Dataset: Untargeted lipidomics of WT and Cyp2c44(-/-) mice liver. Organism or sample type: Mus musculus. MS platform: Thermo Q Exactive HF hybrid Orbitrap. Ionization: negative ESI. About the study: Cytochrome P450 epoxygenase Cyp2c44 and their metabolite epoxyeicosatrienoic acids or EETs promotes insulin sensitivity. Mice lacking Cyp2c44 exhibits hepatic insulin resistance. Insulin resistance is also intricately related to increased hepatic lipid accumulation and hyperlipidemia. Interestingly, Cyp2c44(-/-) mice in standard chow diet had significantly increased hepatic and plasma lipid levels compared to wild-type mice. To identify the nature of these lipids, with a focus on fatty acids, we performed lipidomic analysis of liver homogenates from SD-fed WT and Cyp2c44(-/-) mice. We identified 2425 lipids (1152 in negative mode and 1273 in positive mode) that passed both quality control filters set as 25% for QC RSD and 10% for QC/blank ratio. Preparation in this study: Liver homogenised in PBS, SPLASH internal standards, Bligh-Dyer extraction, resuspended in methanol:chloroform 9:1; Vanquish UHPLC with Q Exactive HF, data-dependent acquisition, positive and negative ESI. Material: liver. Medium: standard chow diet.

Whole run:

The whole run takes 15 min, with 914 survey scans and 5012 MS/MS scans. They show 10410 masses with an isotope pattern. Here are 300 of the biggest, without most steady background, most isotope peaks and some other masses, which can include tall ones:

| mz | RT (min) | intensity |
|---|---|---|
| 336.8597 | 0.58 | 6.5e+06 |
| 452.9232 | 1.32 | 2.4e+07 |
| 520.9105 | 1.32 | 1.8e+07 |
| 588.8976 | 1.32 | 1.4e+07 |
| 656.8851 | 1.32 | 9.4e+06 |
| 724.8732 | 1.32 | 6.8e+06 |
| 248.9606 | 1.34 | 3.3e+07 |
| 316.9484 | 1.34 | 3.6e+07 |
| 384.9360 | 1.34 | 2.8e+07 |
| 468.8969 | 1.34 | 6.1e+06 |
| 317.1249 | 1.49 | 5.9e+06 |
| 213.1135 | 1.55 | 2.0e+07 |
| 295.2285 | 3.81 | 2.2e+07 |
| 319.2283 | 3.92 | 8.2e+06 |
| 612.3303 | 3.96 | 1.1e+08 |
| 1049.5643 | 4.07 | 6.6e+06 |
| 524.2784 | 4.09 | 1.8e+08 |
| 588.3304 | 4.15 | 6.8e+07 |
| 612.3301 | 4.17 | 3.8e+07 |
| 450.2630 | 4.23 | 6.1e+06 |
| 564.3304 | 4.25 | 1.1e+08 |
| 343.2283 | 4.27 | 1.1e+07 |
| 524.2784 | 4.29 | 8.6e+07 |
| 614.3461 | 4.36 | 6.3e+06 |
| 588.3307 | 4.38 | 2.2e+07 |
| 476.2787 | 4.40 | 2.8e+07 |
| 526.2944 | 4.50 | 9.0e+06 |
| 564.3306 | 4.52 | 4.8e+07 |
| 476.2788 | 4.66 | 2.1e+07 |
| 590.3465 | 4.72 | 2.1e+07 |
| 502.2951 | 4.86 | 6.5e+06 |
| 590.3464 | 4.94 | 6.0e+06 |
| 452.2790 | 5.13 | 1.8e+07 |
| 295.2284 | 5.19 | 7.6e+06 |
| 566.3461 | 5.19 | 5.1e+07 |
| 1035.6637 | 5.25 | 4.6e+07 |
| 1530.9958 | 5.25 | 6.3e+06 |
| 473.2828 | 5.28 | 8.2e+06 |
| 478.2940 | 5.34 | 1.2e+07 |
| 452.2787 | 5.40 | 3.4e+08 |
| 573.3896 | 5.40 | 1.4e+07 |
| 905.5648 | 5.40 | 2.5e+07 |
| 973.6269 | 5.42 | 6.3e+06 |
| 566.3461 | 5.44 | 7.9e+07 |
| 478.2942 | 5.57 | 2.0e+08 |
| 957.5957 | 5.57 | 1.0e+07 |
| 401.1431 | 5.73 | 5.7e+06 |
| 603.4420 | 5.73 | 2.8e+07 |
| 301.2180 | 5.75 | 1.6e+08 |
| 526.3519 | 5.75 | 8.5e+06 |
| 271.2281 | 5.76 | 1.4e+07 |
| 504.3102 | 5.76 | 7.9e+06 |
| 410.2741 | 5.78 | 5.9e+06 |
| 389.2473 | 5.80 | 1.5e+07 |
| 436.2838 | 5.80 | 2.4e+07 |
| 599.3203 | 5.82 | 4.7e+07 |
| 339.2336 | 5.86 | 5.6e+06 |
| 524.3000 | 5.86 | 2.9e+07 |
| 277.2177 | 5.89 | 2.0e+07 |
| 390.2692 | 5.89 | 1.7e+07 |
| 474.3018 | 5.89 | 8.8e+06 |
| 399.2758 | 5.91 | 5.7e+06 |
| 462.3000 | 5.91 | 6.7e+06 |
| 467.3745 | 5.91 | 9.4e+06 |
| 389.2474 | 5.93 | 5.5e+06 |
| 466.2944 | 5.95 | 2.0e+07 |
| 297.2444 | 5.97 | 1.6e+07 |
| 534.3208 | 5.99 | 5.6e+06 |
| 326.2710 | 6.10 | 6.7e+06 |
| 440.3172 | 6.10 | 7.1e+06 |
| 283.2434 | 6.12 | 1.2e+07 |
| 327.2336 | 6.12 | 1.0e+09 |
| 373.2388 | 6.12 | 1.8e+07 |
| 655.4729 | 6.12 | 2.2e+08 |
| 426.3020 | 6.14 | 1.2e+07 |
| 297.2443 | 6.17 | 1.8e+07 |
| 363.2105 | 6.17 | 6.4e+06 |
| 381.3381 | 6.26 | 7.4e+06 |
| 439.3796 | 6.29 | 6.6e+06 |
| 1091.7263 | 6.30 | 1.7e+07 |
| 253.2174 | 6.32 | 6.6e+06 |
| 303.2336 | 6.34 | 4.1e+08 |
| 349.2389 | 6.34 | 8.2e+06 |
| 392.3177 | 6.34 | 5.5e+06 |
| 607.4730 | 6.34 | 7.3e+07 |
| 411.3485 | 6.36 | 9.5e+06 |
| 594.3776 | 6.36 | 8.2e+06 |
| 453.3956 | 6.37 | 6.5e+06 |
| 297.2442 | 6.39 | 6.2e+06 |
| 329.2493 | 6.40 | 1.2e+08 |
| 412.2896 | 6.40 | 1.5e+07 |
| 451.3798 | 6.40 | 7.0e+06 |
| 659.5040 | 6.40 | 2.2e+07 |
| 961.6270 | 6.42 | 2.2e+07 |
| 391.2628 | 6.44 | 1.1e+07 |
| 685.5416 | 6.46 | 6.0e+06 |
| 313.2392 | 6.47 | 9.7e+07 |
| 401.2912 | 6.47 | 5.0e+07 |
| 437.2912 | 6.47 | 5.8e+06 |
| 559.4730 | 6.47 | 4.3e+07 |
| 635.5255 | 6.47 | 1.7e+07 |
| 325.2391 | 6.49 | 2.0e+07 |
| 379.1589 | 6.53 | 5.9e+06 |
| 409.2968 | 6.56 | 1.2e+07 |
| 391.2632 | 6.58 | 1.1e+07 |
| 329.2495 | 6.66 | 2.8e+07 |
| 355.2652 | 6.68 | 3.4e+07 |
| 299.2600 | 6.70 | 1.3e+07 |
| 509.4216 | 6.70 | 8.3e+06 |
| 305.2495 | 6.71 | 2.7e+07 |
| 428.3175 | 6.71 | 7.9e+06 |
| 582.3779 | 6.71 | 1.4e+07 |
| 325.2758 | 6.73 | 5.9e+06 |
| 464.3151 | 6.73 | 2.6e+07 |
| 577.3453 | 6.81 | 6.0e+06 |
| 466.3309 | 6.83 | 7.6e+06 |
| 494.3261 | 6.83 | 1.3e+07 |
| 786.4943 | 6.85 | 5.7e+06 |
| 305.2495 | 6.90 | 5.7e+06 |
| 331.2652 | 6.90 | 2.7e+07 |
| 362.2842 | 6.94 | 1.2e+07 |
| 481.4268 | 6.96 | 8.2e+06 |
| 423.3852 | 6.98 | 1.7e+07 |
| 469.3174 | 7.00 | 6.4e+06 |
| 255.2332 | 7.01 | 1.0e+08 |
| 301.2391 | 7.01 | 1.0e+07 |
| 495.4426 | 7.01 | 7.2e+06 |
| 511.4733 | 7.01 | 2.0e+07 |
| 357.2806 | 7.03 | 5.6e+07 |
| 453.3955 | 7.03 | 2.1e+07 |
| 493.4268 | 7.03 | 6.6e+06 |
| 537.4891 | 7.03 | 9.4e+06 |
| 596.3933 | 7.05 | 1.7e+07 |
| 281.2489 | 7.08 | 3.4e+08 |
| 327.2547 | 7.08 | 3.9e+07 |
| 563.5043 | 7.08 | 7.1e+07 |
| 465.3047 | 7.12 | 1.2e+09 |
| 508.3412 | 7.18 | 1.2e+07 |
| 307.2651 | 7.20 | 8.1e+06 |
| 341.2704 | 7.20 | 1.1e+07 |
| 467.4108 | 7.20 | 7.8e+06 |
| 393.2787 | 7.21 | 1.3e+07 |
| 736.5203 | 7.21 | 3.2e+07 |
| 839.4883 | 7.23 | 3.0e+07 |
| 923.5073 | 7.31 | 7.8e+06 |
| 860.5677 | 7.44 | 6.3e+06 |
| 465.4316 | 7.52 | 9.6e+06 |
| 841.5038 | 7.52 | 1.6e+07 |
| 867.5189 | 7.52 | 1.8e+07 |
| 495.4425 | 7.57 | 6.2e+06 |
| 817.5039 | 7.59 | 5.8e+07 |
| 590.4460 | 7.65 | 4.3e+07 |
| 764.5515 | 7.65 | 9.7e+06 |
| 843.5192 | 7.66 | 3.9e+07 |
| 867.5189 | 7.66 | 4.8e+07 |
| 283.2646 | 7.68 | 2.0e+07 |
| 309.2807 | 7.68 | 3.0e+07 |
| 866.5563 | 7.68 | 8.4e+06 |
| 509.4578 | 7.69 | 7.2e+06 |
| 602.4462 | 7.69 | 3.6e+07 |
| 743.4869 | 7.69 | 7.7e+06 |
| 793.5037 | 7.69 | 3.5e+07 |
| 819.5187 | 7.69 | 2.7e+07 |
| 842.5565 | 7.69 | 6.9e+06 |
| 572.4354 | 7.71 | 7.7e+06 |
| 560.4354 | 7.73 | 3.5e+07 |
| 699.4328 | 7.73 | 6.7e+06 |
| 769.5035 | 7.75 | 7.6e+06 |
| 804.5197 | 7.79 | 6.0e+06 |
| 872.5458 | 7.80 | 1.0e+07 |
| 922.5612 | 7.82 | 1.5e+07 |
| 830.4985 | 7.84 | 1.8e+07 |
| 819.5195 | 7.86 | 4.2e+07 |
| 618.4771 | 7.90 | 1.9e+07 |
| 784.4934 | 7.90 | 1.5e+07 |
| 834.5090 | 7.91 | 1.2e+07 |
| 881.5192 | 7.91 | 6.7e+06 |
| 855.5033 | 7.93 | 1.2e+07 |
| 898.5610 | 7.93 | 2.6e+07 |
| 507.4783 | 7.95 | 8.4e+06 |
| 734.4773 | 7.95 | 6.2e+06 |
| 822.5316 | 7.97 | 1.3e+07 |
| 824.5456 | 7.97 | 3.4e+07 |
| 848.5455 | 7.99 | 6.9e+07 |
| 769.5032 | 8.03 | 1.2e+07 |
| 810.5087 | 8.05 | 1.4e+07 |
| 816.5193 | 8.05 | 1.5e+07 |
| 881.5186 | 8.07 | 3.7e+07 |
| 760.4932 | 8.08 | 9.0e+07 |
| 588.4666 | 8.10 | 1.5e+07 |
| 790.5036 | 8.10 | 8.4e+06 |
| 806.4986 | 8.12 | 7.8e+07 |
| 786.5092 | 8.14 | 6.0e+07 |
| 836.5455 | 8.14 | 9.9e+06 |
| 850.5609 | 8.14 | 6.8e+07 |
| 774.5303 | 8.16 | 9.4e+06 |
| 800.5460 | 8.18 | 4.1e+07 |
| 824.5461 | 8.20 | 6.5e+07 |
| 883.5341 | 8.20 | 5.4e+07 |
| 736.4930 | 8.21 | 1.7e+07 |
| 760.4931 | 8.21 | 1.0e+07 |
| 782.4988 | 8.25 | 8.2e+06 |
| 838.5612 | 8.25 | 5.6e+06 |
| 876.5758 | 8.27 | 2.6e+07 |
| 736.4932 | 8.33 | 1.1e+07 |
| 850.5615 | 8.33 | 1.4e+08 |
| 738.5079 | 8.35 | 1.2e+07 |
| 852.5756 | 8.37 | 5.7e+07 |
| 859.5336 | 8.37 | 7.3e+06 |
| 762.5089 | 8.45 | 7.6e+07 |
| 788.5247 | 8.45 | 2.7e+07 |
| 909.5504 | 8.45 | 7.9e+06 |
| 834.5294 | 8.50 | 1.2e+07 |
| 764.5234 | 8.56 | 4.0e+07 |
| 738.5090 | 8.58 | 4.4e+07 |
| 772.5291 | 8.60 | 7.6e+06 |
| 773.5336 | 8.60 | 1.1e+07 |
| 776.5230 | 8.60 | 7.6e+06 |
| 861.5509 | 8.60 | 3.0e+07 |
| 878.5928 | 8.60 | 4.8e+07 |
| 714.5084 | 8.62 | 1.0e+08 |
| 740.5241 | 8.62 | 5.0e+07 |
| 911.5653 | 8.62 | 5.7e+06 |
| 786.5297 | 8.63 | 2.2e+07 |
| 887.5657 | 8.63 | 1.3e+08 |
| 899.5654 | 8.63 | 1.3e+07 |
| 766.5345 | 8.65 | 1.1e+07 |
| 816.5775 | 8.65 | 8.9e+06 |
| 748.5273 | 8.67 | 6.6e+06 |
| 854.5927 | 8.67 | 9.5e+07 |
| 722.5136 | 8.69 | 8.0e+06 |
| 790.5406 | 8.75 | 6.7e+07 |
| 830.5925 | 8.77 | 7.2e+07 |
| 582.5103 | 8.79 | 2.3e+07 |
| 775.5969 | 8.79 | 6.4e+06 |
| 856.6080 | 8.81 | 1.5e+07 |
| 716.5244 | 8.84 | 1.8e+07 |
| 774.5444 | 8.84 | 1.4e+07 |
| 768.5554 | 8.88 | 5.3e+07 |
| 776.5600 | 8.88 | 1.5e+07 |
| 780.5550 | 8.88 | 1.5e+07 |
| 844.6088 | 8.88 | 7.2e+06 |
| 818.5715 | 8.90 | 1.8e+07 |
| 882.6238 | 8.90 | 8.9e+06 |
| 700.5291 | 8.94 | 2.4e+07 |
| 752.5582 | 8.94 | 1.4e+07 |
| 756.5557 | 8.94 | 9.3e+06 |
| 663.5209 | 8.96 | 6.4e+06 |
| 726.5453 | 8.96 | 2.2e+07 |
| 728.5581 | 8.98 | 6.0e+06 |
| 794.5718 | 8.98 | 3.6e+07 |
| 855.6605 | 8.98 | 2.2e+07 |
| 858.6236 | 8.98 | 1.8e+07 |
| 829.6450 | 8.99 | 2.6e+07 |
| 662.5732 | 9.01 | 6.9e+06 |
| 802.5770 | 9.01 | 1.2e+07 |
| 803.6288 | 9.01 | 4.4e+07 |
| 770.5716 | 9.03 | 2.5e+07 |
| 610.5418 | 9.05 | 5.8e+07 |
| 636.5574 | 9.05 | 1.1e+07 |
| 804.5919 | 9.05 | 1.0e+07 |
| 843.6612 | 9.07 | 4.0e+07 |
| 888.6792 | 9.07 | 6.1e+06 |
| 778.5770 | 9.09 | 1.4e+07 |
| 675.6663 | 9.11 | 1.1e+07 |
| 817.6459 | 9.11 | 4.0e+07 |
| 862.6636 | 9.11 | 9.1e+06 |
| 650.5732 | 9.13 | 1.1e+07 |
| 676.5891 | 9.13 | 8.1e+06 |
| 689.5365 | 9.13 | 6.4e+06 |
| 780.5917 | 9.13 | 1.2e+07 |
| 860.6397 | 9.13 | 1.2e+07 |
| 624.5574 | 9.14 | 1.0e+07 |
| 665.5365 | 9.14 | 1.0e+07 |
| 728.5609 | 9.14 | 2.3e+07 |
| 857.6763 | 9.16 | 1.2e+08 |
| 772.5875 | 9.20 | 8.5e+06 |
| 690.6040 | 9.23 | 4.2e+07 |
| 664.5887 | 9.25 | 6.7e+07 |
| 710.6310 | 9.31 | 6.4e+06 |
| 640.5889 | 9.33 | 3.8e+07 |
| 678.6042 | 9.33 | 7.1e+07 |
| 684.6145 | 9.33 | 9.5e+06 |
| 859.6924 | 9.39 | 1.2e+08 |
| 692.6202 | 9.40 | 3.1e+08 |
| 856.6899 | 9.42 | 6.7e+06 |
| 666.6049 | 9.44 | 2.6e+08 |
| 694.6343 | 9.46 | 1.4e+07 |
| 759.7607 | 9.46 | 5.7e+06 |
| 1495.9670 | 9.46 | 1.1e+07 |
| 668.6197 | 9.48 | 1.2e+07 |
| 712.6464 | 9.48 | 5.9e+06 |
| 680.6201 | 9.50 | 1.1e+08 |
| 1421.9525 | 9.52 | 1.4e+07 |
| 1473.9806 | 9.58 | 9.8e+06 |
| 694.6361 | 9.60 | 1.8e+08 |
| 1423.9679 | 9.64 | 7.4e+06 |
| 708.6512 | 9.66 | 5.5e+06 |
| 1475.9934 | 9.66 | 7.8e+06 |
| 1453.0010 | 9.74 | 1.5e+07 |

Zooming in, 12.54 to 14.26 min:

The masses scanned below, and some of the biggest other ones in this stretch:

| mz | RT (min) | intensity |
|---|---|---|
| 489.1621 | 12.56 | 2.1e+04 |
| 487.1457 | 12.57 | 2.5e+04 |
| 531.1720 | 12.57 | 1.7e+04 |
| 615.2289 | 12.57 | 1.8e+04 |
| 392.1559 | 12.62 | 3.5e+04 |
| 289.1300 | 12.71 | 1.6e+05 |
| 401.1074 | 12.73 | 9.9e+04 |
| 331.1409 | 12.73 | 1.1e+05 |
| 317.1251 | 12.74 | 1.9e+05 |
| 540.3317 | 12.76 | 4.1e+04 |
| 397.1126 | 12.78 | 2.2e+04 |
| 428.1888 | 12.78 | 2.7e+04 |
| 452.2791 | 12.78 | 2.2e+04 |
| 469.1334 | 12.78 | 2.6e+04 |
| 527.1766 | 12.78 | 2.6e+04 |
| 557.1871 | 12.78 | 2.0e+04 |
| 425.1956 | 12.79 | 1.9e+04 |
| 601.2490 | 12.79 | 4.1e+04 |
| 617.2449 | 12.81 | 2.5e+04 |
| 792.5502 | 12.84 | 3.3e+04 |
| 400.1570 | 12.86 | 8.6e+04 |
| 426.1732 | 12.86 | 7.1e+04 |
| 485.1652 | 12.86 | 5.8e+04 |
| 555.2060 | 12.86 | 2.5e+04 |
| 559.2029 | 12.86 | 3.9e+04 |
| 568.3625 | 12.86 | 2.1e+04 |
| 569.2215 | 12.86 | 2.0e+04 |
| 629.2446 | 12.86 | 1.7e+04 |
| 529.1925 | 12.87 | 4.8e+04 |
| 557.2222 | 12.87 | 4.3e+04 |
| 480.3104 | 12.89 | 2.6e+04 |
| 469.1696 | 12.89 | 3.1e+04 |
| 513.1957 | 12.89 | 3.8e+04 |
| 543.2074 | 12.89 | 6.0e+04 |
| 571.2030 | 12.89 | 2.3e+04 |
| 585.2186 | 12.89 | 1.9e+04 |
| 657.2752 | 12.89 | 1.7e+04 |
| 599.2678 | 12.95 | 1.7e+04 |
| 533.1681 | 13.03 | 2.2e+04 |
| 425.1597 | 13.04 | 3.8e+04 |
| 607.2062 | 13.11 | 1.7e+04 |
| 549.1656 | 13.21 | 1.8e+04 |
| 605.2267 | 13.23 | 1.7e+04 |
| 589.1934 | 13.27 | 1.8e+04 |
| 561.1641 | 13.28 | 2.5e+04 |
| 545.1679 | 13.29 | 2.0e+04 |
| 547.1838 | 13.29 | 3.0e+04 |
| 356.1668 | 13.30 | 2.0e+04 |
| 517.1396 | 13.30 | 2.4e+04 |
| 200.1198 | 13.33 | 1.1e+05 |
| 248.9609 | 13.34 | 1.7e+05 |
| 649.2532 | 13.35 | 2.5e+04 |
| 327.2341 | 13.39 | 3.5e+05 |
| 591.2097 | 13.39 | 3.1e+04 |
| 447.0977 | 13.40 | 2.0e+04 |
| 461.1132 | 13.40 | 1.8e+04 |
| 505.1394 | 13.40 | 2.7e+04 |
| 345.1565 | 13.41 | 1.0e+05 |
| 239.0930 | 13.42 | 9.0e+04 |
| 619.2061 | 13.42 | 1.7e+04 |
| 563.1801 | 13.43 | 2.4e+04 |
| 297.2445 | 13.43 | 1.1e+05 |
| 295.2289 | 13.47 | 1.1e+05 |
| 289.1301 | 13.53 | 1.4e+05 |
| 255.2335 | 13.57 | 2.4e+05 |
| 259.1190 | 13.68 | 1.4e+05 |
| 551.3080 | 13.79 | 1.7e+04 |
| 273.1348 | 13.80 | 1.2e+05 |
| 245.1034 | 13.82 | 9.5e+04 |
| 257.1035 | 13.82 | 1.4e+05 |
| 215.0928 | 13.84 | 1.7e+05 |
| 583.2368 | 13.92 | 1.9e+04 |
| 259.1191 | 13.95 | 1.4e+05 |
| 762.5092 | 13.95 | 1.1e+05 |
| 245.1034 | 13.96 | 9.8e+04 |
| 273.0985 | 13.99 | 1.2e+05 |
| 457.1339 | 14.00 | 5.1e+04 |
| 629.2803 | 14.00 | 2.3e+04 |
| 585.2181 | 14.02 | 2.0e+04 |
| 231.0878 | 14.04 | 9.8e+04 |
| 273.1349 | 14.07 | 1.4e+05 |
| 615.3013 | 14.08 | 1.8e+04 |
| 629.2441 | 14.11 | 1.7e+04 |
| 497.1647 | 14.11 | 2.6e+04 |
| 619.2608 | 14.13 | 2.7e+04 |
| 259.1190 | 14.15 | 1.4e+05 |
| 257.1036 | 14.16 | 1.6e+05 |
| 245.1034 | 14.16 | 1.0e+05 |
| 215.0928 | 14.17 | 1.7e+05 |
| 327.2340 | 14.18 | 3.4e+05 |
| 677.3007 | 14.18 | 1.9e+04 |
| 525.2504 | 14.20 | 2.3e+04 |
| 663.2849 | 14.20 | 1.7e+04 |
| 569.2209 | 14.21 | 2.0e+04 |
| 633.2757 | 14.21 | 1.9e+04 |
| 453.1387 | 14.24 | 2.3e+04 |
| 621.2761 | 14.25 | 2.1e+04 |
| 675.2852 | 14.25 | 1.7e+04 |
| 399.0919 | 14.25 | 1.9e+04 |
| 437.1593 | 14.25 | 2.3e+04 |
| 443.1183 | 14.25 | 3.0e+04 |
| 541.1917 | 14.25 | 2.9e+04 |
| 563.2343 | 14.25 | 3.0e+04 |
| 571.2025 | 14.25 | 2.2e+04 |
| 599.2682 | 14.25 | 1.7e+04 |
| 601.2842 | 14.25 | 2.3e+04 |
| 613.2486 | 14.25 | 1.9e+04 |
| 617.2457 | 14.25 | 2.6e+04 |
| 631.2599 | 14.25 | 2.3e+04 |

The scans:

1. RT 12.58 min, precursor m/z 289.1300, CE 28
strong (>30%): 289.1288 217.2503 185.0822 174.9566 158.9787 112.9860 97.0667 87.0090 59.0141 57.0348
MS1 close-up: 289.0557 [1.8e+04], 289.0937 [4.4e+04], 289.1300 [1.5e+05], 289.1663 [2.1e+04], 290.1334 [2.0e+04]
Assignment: Probably not a sample metabolite as such: magnesium adduct ion, MgC12H24NO3Cl-.

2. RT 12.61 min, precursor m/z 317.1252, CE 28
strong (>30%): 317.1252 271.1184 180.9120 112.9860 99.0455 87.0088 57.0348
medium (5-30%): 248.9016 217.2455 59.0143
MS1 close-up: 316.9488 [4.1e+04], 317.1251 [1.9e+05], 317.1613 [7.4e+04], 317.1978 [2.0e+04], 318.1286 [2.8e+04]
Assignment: Ion formula C14H21O8-; adduct and structure open. This ion alone may not settle the call.
Assigned peaks: 57.0348 = C3H5O- | 59.0143 = C2H3O2- | 87.0088 = C3H3O3- | 99.0455 = C5H7O2- | 271.1184 = C13H19O6- (CH2O2 lost) | 317.1252 = precursor

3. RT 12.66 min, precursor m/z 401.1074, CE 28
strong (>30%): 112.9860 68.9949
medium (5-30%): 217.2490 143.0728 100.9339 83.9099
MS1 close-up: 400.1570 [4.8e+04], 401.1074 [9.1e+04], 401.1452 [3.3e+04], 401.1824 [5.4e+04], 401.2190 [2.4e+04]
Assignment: Ion formula probably C15H20F3O9-. This ion alone may not settle the call. The spectrum may be mixed.
Assigned peaks: 112.9860 = C2F3O2-

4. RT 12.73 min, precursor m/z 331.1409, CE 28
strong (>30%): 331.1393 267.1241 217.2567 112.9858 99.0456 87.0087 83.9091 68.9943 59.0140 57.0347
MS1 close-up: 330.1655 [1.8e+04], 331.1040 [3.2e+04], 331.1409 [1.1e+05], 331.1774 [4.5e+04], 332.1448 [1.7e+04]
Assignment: Ion formula probably C15H23O8-. This ion alone may not settle the call.
Assigned peaks: 57.0347 = C3H5O- | 59.0140 = C2H3O2- | 87.0087 = C3H3O3- | 99.0456 = C5H7O2- | 267.1241 = C14H19O5- (CH2O2 + H2O lost) | 331.1393 = precursor

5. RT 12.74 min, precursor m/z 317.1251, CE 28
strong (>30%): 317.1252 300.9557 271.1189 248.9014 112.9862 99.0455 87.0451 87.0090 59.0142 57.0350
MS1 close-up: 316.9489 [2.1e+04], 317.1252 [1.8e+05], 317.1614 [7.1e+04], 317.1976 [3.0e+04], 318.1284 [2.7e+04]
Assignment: Ion formula C14H21O8-; adduct and structure open. This ion alone may not settle the call.
Assigned peaks: 57.0350 = C3H5O- | 59.0142 = C2H3O2- | 87.0090 = C3H3O3- | 87.0451 = C4H7O2- | 99.0455 = C5H7O2- | 271.1189 = C13H19O6- (CH2O2 lost) | 317.1252 = precursor

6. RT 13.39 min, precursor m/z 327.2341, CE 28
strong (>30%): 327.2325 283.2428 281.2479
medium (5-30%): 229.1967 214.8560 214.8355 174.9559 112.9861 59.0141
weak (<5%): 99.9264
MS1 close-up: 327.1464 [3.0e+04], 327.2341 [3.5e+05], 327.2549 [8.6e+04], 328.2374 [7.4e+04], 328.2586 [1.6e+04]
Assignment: Ion formula C22H31O2-; adduct and structure open. Class: Fatty Acyls. May be an in-source fragment.
Assigned peaks: 59.0141 = C2H3O2- | 229.1967 = C17H25- (C5H6O2 lost) | 283.2428 = C21H31- (CO2 lost) | 327.2325 = precursor

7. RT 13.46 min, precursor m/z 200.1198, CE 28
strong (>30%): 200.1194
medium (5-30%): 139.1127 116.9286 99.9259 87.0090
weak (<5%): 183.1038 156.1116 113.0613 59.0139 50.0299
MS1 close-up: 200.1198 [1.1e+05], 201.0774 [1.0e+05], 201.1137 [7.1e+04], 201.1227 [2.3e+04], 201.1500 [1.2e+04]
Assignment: Formula: undetermined. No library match.

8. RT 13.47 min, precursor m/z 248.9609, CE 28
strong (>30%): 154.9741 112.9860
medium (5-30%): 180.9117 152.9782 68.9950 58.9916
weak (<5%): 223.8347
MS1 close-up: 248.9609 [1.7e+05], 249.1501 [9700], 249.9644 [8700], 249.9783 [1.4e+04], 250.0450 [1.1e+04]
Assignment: Reads as inorganic or metal-containing ion.

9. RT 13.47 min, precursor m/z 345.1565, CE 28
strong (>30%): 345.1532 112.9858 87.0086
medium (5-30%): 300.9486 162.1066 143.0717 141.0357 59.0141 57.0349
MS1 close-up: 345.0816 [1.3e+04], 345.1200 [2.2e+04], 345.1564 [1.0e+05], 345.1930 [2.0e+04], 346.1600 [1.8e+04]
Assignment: Probably not a sample metabolite as such: magnesium adduct ion, MgC15H28NO4Cl-.

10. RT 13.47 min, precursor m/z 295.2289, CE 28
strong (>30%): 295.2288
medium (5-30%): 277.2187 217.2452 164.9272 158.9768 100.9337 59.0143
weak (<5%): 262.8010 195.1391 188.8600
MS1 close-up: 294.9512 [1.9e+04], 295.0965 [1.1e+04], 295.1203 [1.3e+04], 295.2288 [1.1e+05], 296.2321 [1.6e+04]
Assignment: Ion formula probably C18H31O3-.

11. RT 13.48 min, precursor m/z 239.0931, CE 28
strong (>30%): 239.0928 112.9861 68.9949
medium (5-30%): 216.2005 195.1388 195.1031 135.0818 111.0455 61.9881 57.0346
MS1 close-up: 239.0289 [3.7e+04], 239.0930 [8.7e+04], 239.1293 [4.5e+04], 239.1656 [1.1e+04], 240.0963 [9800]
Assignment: Ion formula C12H15O5-; adduct and structure open. This ion alone may not settle the call. Much of the strong signal is not assigned to this ion. The spectrum may be mixed.

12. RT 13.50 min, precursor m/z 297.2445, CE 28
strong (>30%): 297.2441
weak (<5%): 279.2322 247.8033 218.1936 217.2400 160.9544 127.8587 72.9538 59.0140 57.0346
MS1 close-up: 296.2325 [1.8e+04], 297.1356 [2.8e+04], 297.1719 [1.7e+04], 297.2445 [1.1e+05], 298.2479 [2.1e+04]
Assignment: Ion formula C18H33O3-; adduct and structure open.

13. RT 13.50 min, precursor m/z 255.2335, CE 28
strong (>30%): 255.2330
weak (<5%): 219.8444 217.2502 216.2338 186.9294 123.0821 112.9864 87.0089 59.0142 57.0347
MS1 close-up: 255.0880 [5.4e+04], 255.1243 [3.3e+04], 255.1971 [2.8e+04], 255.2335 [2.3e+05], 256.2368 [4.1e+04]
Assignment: Ion formula probably C16H31O2-. May be an in-source fragment.

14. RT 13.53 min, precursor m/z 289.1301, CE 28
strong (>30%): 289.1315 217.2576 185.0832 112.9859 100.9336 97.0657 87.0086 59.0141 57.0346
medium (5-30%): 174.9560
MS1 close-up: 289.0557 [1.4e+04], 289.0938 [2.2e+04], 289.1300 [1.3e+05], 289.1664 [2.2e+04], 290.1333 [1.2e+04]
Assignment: Low-mass fragments fit 87.0086 C3H3O3-, 59.0141 C2H3O2-, 57.0346 C3H5O-. Formula: undetermined. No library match.

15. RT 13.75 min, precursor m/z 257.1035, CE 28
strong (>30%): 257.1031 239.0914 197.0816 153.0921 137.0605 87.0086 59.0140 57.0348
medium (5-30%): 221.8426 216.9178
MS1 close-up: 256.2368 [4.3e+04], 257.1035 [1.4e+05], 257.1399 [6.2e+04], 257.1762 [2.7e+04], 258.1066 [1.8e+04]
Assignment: Ion formula C12H17O6-; adduct and structure open.
Assigned peaks: 57.0348 = C3H5O- | 59.0140 = C2H3O2- (C10H14O4 lost) | 87.0086 = C3H3O3- (C9H14O3 lost) | 137.0605 = C8H9O2- (C4H8O4 lost) | 153.0921 = C9H13O2- (C3H4O4 lost) | 197.0816 = C10H13O4- (C2H4O2 lost) | 257.1031 = precursor

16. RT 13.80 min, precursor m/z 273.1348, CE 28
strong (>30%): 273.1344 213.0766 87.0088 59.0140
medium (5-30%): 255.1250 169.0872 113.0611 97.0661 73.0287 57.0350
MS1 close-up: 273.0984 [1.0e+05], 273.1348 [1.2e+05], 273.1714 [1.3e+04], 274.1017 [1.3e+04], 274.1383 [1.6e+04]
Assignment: Ion formula C13H21O6-; adduct and structure open.
Assigned peaks: 57.0350 = C3H5O- | 59.0140 = C2H3O2- | 73.0287 = C3H5O2- | 87.0088 = C3H3O3- (C10H18O3 lost) | 97.0661 = C6H9O- (C7H12O5 lost) | 113.0611 = C6H9O2- (C7H12O4 lost) | 169.0872 = C9H13O3- (C4H8O3 lost) | 213.0766 = C10H13O5- (C3H8O lost) | 255.1250 = C13H19O5- (H2O lost) | 273.1344 = precursor

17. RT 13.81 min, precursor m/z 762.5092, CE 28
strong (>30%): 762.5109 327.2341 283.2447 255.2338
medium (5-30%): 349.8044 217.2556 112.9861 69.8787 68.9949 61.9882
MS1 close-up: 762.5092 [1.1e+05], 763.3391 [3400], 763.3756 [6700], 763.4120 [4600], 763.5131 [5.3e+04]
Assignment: phosphatidylethanolamine; PE 16:0_22:6; C43H74NO8P; [M-H]-. Chain lengths come from the fragments; sn-positions and double-bond positions are open.
Assigned peaks: 255.2338 = C16H31O2- | 283.2447 = C21H31- | 327.2341 = C22H31O2- | 762.5109 = precursor

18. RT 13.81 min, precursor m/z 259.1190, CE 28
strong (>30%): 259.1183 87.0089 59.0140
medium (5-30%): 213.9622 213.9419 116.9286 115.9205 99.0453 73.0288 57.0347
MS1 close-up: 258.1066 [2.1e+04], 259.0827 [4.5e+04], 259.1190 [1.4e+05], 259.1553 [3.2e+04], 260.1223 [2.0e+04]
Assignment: Ion formula C12H19O6-; adduct and structure open.
Assigned peaks: 57.0347 = C3H5O- | 59.0140 = C2H3O2- | 73.0288 = C3H5O2- (C9H14O4 lost) | 87.0089 = C3H3O3- (C9H16O3 lost) | 99.0453 = C5H7O2- (C7H12O4 lost) | 259.1183 = precursor

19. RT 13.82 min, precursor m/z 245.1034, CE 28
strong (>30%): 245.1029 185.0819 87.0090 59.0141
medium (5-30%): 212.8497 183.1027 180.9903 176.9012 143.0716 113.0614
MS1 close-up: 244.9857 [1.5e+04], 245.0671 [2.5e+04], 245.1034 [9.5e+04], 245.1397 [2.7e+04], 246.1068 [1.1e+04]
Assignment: Ion formula C11H17O6-; adduct and structure open.
Assigned peaks: 59.0141 = C2H3O2- (C9H14O4 lost) | 87.0090 = C3H3O3- (C8H14O3 lost) | 113.0614 = C6H9O2- (C5H8O4 lost) | 143.0716 = C7H11O3- (C4H6O3 lost) | 183.1027 = C10H15O3- (CH2O3 lost) | 185.0819 = C9H13O4- (C2H4O2 lost) | 245.1029 = precursor

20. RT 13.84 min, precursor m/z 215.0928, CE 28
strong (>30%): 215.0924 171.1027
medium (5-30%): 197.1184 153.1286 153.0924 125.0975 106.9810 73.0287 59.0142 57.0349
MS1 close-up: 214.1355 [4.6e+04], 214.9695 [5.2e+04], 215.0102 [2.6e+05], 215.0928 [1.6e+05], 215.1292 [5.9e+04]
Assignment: Ion formula C10H15O5-; adduct and structure open.
Assigned peaks: 57.0349 = C3H5O- (C7H10O4 lost) | 59.0142 = C2H3O2- (C8H12O3 lost) | 73.0287 = C3H5O2- (C7H10O3 lost) | 125.0975 = C8H13O- (C2H2O4 lost) | 153.0924 = C9H13O2- (CH2O3 lost) | 171.1027 = C9H15O3- (CO2 lost) | 215.0924 = precursor

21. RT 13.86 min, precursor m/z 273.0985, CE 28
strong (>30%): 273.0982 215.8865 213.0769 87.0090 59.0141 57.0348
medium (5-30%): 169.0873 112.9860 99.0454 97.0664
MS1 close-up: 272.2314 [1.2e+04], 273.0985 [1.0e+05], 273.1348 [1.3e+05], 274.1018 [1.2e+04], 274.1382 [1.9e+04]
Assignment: Ion formula C12H17O7-; adduct and structure open.
Assigned peaks: 57.0348 = C3H5O- | 59.0141 = C2H3O2- | 87.0090 = C3H3O3- (C9H14O4 lost) | 97.0664 = C6H9O- (C6H8O6 lost) | 99.0454 = C5H7O2- (C7H10O5 lost) | 169.0873 = C9H13O3- (C3H4O4 lost) | 213.0769 = C10H13O5- (C2H4O2 lost) | 273.0982 = precursor

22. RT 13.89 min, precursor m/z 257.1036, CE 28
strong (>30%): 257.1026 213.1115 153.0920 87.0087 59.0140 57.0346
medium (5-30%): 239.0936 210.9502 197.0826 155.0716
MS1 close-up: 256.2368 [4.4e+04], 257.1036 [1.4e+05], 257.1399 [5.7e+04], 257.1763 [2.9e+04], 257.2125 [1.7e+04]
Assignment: Ion formula C12H17O6-; adduct and structure open.
Assigned peaks: 57.0346 = C3H5O- | 59.0140 = C2H3O2- (C10H14O4 lost) | 87.0087 = C3H3O3- (C9H14O3 lost) | 153.0920 = C9H13O2- (C3H4O4 lost) | 155.0716 = C8H11O3- (C4H6O3 lost) | 197.0826 = C10H13O4- (C2H4O2 lost) | 239.0936 = C12H15O5- (H2O lost) | 257.1026 = precursor

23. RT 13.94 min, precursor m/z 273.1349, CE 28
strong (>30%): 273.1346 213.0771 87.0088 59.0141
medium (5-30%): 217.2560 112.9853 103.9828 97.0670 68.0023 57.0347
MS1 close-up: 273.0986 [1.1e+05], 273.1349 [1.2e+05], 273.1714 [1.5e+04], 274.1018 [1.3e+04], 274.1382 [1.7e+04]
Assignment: Ion formula C13H21O6-; adduct and structure open.
Assigned peaks: 57.0347 = C3H5O- | 59.0141 = C2H3O2- | 87.0088 = C3H3O3- (C10H18O3 lost) | 97.0670 = C6H9O- (C7H12O5 lost) | 213.0771 = C10H13O5- (C3H8O lost) | 273.1346 = precursor

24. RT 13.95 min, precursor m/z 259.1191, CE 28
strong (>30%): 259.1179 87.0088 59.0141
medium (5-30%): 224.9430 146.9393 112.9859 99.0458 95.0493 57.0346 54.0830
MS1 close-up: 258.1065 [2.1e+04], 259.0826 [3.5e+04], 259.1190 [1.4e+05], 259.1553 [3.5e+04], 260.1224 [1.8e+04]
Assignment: Ion formula C12H19O6-; adduct and structure open.
Assigned peaks: 57.0346 = C3H5O- | 59.0141 = C2H3O2- | 87.0088 = C3H3O3- (C9H16O3 lost) | 99.0458 = C5H7O2- (C7H12O4 lost) | 259.1179 = precursor

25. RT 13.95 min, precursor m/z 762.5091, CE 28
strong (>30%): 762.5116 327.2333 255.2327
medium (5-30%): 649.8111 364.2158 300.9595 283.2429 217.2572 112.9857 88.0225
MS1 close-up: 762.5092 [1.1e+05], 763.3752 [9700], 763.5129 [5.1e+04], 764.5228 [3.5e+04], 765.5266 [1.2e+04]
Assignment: [M-H]- of PE 38:6, C43H74NO8P.
Assigned peaks: 255.2327 = C16H31O2- | 283.2429 = C21H31- | 327.2333 = C22H31O2- | 762.5116 = precursor

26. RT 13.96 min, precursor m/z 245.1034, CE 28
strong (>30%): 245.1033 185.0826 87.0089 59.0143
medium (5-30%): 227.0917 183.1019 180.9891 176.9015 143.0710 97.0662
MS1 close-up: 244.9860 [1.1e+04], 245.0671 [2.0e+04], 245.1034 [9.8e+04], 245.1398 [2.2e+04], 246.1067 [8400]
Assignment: Ion formula C11H17O6-; adduct and structure open.
Assigned peaks: 59.0143 = C2H3O2- (C9H14O4 lost) | 87.0089 = C3H3O3- (C8H14O3 lost) | 97.0662 = C6H9O- (C5H8O5 lost) | 143.0710 = C7H11O3- (C4H6O3 lost) | 185.0826 = C9H13O4- (C2H4O2 lost) | 245.1033 = precursor

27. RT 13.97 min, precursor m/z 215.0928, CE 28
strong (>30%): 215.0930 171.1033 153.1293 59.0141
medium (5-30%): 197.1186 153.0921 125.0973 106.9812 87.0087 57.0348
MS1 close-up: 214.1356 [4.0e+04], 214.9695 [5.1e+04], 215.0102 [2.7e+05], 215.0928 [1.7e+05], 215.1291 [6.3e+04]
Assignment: Ion formula C10H15O5-; adduct and structure open.
Assigned peaks: 57.0348 = C3H5O- (C7H10O4 lost) | 59.0141 = C2H3O2- (C8H12O3 lost) | 87.0087 = C3H3O3- (C7H12O2 lost) | 125.0973 = C8H13O- (C2H2O4 lost) | 153.0921 = C9H13O2- (CH2O3 lost) | 171.1033 = C9H15O3- (CO2 lost) | 215.0930 = precursor

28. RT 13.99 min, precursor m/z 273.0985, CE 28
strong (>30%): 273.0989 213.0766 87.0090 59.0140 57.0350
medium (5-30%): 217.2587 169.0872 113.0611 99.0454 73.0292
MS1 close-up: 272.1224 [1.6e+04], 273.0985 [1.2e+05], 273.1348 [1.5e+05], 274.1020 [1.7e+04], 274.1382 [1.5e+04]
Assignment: Ion formula C12H17O7-; adduct and structure open.
Assigned peaks: 57.0350 = C3H5O- | 59.0140 = C2H3O2- | 73.0292 = C3H5O2- | 87.0090 = C3H3O3- (C9H14O4 lost) | 99.0454 = C5H7O2- (C7H10O5 lost) | 113.0611 = C6H9O2- (C6H8O5 lost) | 169.0872 = C9H13O3- (C3H4O4 lost) | 213.0766 = C10H13O5- (C2H4O2 lost) | 273.0989 = precursor

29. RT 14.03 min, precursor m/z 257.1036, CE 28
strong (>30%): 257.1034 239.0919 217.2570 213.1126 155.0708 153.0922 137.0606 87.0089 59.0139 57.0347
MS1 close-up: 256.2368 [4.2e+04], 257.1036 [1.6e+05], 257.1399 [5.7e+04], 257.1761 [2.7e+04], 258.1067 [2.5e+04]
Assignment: Ion formula C12H17O6-; adduct and structure open.
Assigned peaks: 57.0347 = C3H5O- | 59.0139 = C2H3O2- (C10H14O4 lost) | 87.0089 = C3H3O3- (C9H14O3 lost) | 137.0606 = C8H9O2- (C4H8O4 lost) | 153.0922 = C9H13O2- (C3H4O4 lost) | 155.0708 = C8H11O3- (C4H6O3 lost) | 213.1126 = C11H17O4- (CO2 lost) | 239.0919 = C12H15O5- (H2O lost) | 257.1034 = precursor

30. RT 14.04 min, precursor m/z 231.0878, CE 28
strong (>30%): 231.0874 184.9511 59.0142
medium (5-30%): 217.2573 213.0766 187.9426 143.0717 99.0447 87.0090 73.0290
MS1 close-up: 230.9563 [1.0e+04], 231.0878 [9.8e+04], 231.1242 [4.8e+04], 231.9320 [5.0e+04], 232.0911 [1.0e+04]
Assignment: Ion formula C10H15O6-; adduct and structure open.
Assigned peaks: 59.0142 = C2H3O2- (C8H12O4 lost) | 73.0290 = C3H5O2- (C7H10O4 lost) | 87.0090 = C3H3O3- (C7H12O3 lost) | 99.0447 = C5H7O2- (C5H8O4 lost) | 143.0717 = C7H11O3- (C3H4O3 lost) | 213.0766 = C10H13O5- (H2O lost) | 231.0874 = precursor

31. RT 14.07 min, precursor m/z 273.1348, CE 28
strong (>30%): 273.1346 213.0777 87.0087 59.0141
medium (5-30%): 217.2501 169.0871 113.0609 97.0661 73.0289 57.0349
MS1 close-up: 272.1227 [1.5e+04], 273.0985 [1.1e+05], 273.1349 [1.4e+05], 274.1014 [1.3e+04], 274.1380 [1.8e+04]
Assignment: Ion formula C13H21O6-; adduct and structure open.
Assigned peaks: 57.0349 = C3H5O- | 59.0141 = C2H3O2- | 73.0289 = C3H5O2- | 87.0087 = C3H3O3- (C10H18O3 lost) | 97.0661 = C6H9O- (C7H12O5 lost) | 113.0609 = C6H9O2- (C7H12O4 lost) | 169.0871 = C9H13O3- (C4H8O3 lost) | 213.0777 = C10H13O5- (C3H8O lost) | 273.1346 = precursor

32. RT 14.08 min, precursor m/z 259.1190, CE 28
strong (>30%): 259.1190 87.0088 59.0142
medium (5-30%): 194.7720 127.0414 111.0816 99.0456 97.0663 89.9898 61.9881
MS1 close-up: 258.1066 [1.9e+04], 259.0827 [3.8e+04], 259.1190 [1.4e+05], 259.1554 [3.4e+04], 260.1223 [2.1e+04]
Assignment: Ion formula C12H19O6-; adduct and structure open.
Assigned peaks: 59.0142 = C2H3O2- | 87.0088 = C3H3O3- (C9H16O3 lost) | 97.0663 = C6H9O- (C6H10O5 lost) | 99.0456 = C5H7O2- (C7H12O4 lost) | 111.0816 = C7H11O- (C5H8O5 lost) | 259.1190 = precursor

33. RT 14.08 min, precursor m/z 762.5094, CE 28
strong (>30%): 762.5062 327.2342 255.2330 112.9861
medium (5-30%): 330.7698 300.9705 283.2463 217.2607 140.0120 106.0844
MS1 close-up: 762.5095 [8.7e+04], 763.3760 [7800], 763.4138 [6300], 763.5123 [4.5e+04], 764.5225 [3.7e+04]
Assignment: Level 3: PE 16:0_22:6 | C43H74NO8P | [M-H]-.
Assigned peaks: 140.0120 = C2H7NO4P- | 255.2330 = C16H31O2- | 327.2342 = C22H31O2- | 762.5062 = precursor

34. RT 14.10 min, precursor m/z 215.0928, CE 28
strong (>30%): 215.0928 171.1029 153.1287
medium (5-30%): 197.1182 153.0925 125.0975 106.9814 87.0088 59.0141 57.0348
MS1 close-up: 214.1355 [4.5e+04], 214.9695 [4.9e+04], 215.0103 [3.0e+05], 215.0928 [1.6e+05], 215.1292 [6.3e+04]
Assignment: Ion formula C10H15O5-; adduct and structure open.
Assigned peaks: 57.0348 = C3H5O- (C7H10O4 lost) | 59.0141 = C2H3O2- (C8H12O3 lost) | 87.0088 = C3H3O3- (C7H12O2 lost) | 125.0975 = C8H13O- (C2H2O4 lost) | 153.0925 = C9H13O2- (CH2O3 lost) | 171.1029 = C9H15O3- (CO2 lost) | 215.0928 = precursor

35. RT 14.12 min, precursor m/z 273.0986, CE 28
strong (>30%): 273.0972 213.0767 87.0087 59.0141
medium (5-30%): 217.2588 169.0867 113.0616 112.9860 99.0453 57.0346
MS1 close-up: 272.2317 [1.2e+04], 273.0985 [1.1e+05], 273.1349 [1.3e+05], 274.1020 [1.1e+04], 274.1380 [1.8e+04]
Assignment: Ion formula C12H17O7-; adduct and structure open.
Assigned peaks: 57.0346 = C3H5O- | 59.0141 = C2H3O2- | 87.0087 = C3H3O3- (C9H14O4 lost) | 99.0453 = C5H7O2- (C7H10O5 lost) | 113.0616 = C6H9O2- (C6H8O5 lost) | 169.0867 = C9H13O3- (C3H4O4 lost) | 213.0767 = C10H13O5- (C2H4O2 lost) | 273.0972 = precursor

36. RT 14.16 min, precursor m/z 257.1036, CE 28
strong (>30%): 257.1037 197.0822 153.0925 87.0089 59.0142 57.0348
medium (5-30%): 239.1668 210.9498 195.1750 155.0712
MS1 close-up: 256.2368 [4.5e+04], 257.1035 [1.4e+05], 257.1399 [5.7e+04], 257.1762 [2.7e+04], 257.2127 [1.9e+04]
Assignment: Ion formula C12H17O6-; adduct and structure open.
Assigned peaks: 57.0348 = C3H5O- | 59.0142 = C2H3O2- (C10H14O4 lost) | 87.0089 = C3H3O3- (C9H14O3 lost) | 153.0925 = C9H13O2- (C3H4O4 lost) | 155.0712 = C8H11O3- (C4H6O3 lost) | 197.0822 = C10H13O4- (C2H4O2 lost) | 257.1037 = precursor

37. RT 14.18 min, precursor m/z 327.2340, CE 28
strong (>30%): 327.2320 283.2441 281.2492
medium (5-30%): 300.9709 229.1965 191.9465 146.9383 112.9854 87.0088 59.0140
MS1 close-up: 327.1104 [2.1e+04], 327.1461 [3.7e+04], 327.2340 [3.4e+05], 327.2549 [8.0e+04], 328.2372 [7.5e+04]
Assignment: Ion formula C22H31O2-; adduct and structure open. Class: Fatty Acyls. May be an in-source fragment.
Assigned peaks: 59.0140 = C2H3O2- | 229.1965 = C17H25- (C5H6O2 lost) | 283.2441 = C21H31- (CO2 lost) | 327.2320 = precursor

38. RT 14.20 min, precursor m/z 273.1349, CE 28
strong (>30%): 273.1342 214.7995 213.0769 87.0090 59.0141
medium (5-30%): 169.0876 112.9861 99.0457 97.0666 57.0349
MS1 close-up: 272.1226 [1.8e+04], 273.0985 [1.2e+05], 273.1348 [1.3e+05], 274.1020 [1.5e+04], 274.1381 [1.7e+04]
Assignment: Ion formula C13H21O6-; adduct and structure open.
Assigned peaks: 57.0349 = C3H5O- | 59.0141 = C2H3O2- | 87.0090 = C3H3O3- (C10H18O3 lost) | 97.0666 = C6H9O- (C7H12O5 lost) | 99.0457 = C5H7O2- (C8H14O4 lost) | 169.0876 = C9H13O3- (C4H8O3 lost) | 213.0769 = C10H13O5- (C3H8O lost) | 273.1342 = precursor

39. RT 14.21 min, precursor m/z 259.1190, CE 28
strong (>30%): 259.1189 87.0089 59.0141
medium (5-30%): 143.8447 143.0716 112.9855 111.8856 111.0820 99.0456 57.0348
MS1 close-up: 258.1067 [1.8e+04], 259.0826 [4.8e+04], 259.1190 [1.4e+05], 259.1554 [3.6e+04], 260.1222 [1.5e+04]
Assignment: Ion formula C12H19O6-; adduct and structure open.
Assigned peaks: 57.0348 = C3H5O- | 59.0141 = C2H3O2- | 87.0089 = C3H3O3- (C9H16O3 lost) | 99.0456 = C5H7O2- (C7H12O4 lost) | 111.0820 = C7H11O- (C5H8O5 lost) | 143.0716 = C7H11O3- (C5H8O3 lost) | 259.1189 = precursor

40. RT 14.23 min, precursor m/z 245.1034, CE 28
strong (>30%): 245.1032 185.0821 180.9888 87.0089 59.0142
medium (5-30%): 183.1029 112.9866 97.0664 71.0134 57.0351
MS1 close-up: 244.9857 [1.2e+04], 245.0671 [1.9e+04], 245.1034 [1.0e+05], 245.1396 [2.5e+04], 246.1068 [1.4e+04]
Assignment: Ion formula C11H17O6-; adduct and structure open.
Assigned peaks: 57.0351 = C3H5O- (C8H12O5 lost) | 59.0142 = C2H3O2- (C9H14O4 lost) | 71.0134 = C3H3O2- (C8H14O4 lost) | 87.0089 = C3H3O3- (C8H14O3 lost) | 97.0664 = C6H9O- (C5H8O5 lost) | 183.1029 = C10H15O3- (CH2O3 lost) | 185.0821 = C9H13O4- (C2H4O2 lost) | 245.1032 = precursor

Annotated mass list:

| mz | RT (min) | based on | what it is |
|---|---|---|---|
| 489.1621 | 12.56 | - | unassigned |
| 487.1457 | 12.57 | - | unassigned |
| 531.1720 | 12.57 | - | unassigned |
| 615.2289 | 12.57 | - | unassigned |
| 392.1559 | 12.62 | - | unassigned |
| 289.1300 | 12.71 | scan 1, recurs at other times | probably a magnesium adduct ion (perhaps background, or a peak's tail) |
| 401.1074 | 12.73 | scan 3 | tentatively C15H20F3O9- (the spectrum may be mixed) |
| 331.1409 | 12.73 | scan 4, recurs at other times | tentatively C15H23O8- (perhaps background, or a peak's tail) |
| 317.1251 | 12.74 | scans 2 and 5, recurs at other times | probably C14H21O8- (perhaps background, or a peak's tail) |
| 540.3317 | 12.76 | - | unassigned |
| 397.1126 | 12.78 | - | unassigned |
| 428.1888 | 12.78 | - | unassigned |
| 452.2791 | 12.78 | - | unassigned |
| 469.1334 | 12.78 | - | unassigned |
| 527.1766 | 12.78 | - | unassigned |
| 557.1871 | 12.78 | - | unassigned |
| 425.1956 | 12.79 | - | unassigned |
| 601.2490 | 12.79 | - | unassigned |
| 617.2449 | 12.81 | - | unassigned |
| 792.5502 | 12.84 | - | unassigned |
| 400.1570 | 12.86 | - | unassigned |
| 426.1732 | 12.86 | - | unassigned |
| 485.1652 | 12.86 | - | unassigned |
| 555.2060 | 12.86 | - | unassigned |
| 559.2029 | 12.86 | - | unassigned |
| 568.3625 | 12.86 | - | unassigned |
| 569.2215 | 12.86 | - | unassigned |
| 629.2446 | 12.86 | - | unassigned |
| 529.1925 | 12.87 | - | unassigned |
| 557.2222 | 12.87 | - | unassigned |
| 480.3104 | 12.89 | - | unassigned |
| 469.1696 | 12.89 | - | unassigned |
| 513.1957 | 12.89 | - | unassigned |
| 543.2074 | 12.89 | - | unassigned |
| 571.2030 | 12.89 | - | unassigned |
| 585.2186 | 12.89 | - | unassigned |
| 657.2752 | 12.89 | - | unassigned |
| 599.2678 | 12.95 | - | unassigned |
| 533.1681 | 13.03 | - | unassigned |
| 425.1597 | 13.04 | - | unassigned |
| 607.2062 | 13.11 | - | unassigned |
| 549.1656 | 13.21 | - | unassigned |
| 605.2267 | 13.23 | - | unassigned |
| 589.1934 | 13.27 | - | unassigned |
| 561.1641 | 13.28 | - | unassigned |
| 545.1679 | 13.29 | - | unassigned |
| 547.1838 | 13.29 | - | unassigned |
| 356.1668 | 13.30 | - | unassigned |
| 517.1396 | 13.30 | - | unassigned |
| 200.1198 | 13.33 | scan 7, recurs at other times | unassigned (perhaps background, or a peak's tail) |
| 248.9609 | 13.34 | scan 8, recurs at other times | probably an inorganic or metal-containing ion (perhaps background, or a peak's tail) |
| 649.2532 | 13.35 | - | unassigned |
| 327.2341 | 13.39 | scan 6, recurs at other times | C22H31O2- (perhaps background, or a peak's tail) |
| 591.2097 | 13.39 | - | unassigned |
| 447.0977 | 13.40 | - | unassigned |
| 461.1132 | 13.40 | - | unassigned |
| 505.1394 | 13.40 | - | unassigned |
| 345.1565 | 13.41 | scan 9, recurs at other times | probably a magnesium adduct ion (perhaps background, or a peak's tail) |
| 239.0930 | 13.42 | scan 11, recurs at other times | probably C12H15O5- (the spectrum may be mixed) (perhaps background, or a peak's tail) |
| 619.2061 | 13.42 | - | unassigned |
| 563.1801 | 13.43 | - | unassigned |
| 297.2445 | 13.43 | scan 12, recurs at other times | probably C18H33O3- (perhaps background, or a peak's tail) |
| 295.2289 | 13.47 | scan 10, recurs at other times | tentatively C18H31O3- (perhaps background, or a peak's tail) |
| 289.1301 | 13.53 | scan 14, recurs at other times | unassigned (perhaps background, or a peak's tail) |
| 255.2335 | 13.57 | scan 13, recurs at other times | tentatively C16H31O2- (perhaps background, or a peak's tail) |
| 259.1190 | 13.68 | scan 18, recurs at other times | C12H19O6- (perhaps background, or a peak's tail) |
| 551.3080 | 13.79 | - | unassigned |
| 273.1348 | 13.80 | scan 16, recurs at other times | C13H21O6- (perhaps background, or a peak's tail) |
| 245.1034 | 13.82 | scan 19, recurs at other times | C11H17O6- (perhaps background, or a peak's tail) |
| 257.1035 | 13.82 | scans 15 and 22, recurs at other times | C12H17O6- (perhaps background, or a peak's tail) |
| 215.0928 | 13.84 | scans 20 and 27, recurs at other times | C10H15O5- (perhaps background, or a peak's tail) |
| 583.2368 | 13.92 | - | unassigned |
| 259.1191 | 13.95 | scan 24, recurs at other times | C12H19O6- (perhaps background, or a peak's tail) |
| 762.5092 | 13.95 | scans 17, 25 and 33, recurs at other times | PE 16:0_22:6, C43H74NO8P [M-H]- (perhaps background, or a peak's tail) |
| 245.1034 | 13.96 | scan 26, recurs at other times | C11H17O6- (perhaps background, or a peak's tail) |
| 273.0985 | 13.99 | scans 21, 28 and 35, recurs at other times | C12H17O7- (perhaps background, or a peak's tail) |
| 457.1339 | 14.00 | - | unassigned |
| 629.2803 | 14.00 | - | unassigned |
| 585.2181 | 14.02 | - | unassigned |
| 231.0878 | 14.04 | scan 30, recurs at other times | C10H15O6- (perhaps background, or a peak's tail) |
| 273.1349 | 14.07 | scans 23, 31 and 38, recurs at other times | C13H21O6- (perhaps background, or a peak's tail) |
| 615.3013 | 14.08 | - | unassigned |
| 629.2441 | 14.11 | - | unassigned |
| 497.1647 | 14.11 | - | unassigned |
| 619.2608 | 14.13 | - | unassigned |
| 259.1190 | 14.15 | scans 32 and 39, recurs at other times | C12H19O6- (perhaps background, or a peak's tail) |
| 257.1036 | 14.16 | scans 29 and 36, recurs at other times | C12H17O6- (perhaps background, or a peak's tail) |
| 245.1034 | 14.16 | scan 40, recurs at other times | C11H17O6- (perhaps background, or a peak's tail) |
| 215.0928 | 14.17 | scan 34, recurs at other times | C10H15O5- (perhaps background, or a peak's tail) |
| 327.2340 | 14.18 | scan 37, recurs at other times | C22H31O2- (perhaps background, or a peak's tail) |
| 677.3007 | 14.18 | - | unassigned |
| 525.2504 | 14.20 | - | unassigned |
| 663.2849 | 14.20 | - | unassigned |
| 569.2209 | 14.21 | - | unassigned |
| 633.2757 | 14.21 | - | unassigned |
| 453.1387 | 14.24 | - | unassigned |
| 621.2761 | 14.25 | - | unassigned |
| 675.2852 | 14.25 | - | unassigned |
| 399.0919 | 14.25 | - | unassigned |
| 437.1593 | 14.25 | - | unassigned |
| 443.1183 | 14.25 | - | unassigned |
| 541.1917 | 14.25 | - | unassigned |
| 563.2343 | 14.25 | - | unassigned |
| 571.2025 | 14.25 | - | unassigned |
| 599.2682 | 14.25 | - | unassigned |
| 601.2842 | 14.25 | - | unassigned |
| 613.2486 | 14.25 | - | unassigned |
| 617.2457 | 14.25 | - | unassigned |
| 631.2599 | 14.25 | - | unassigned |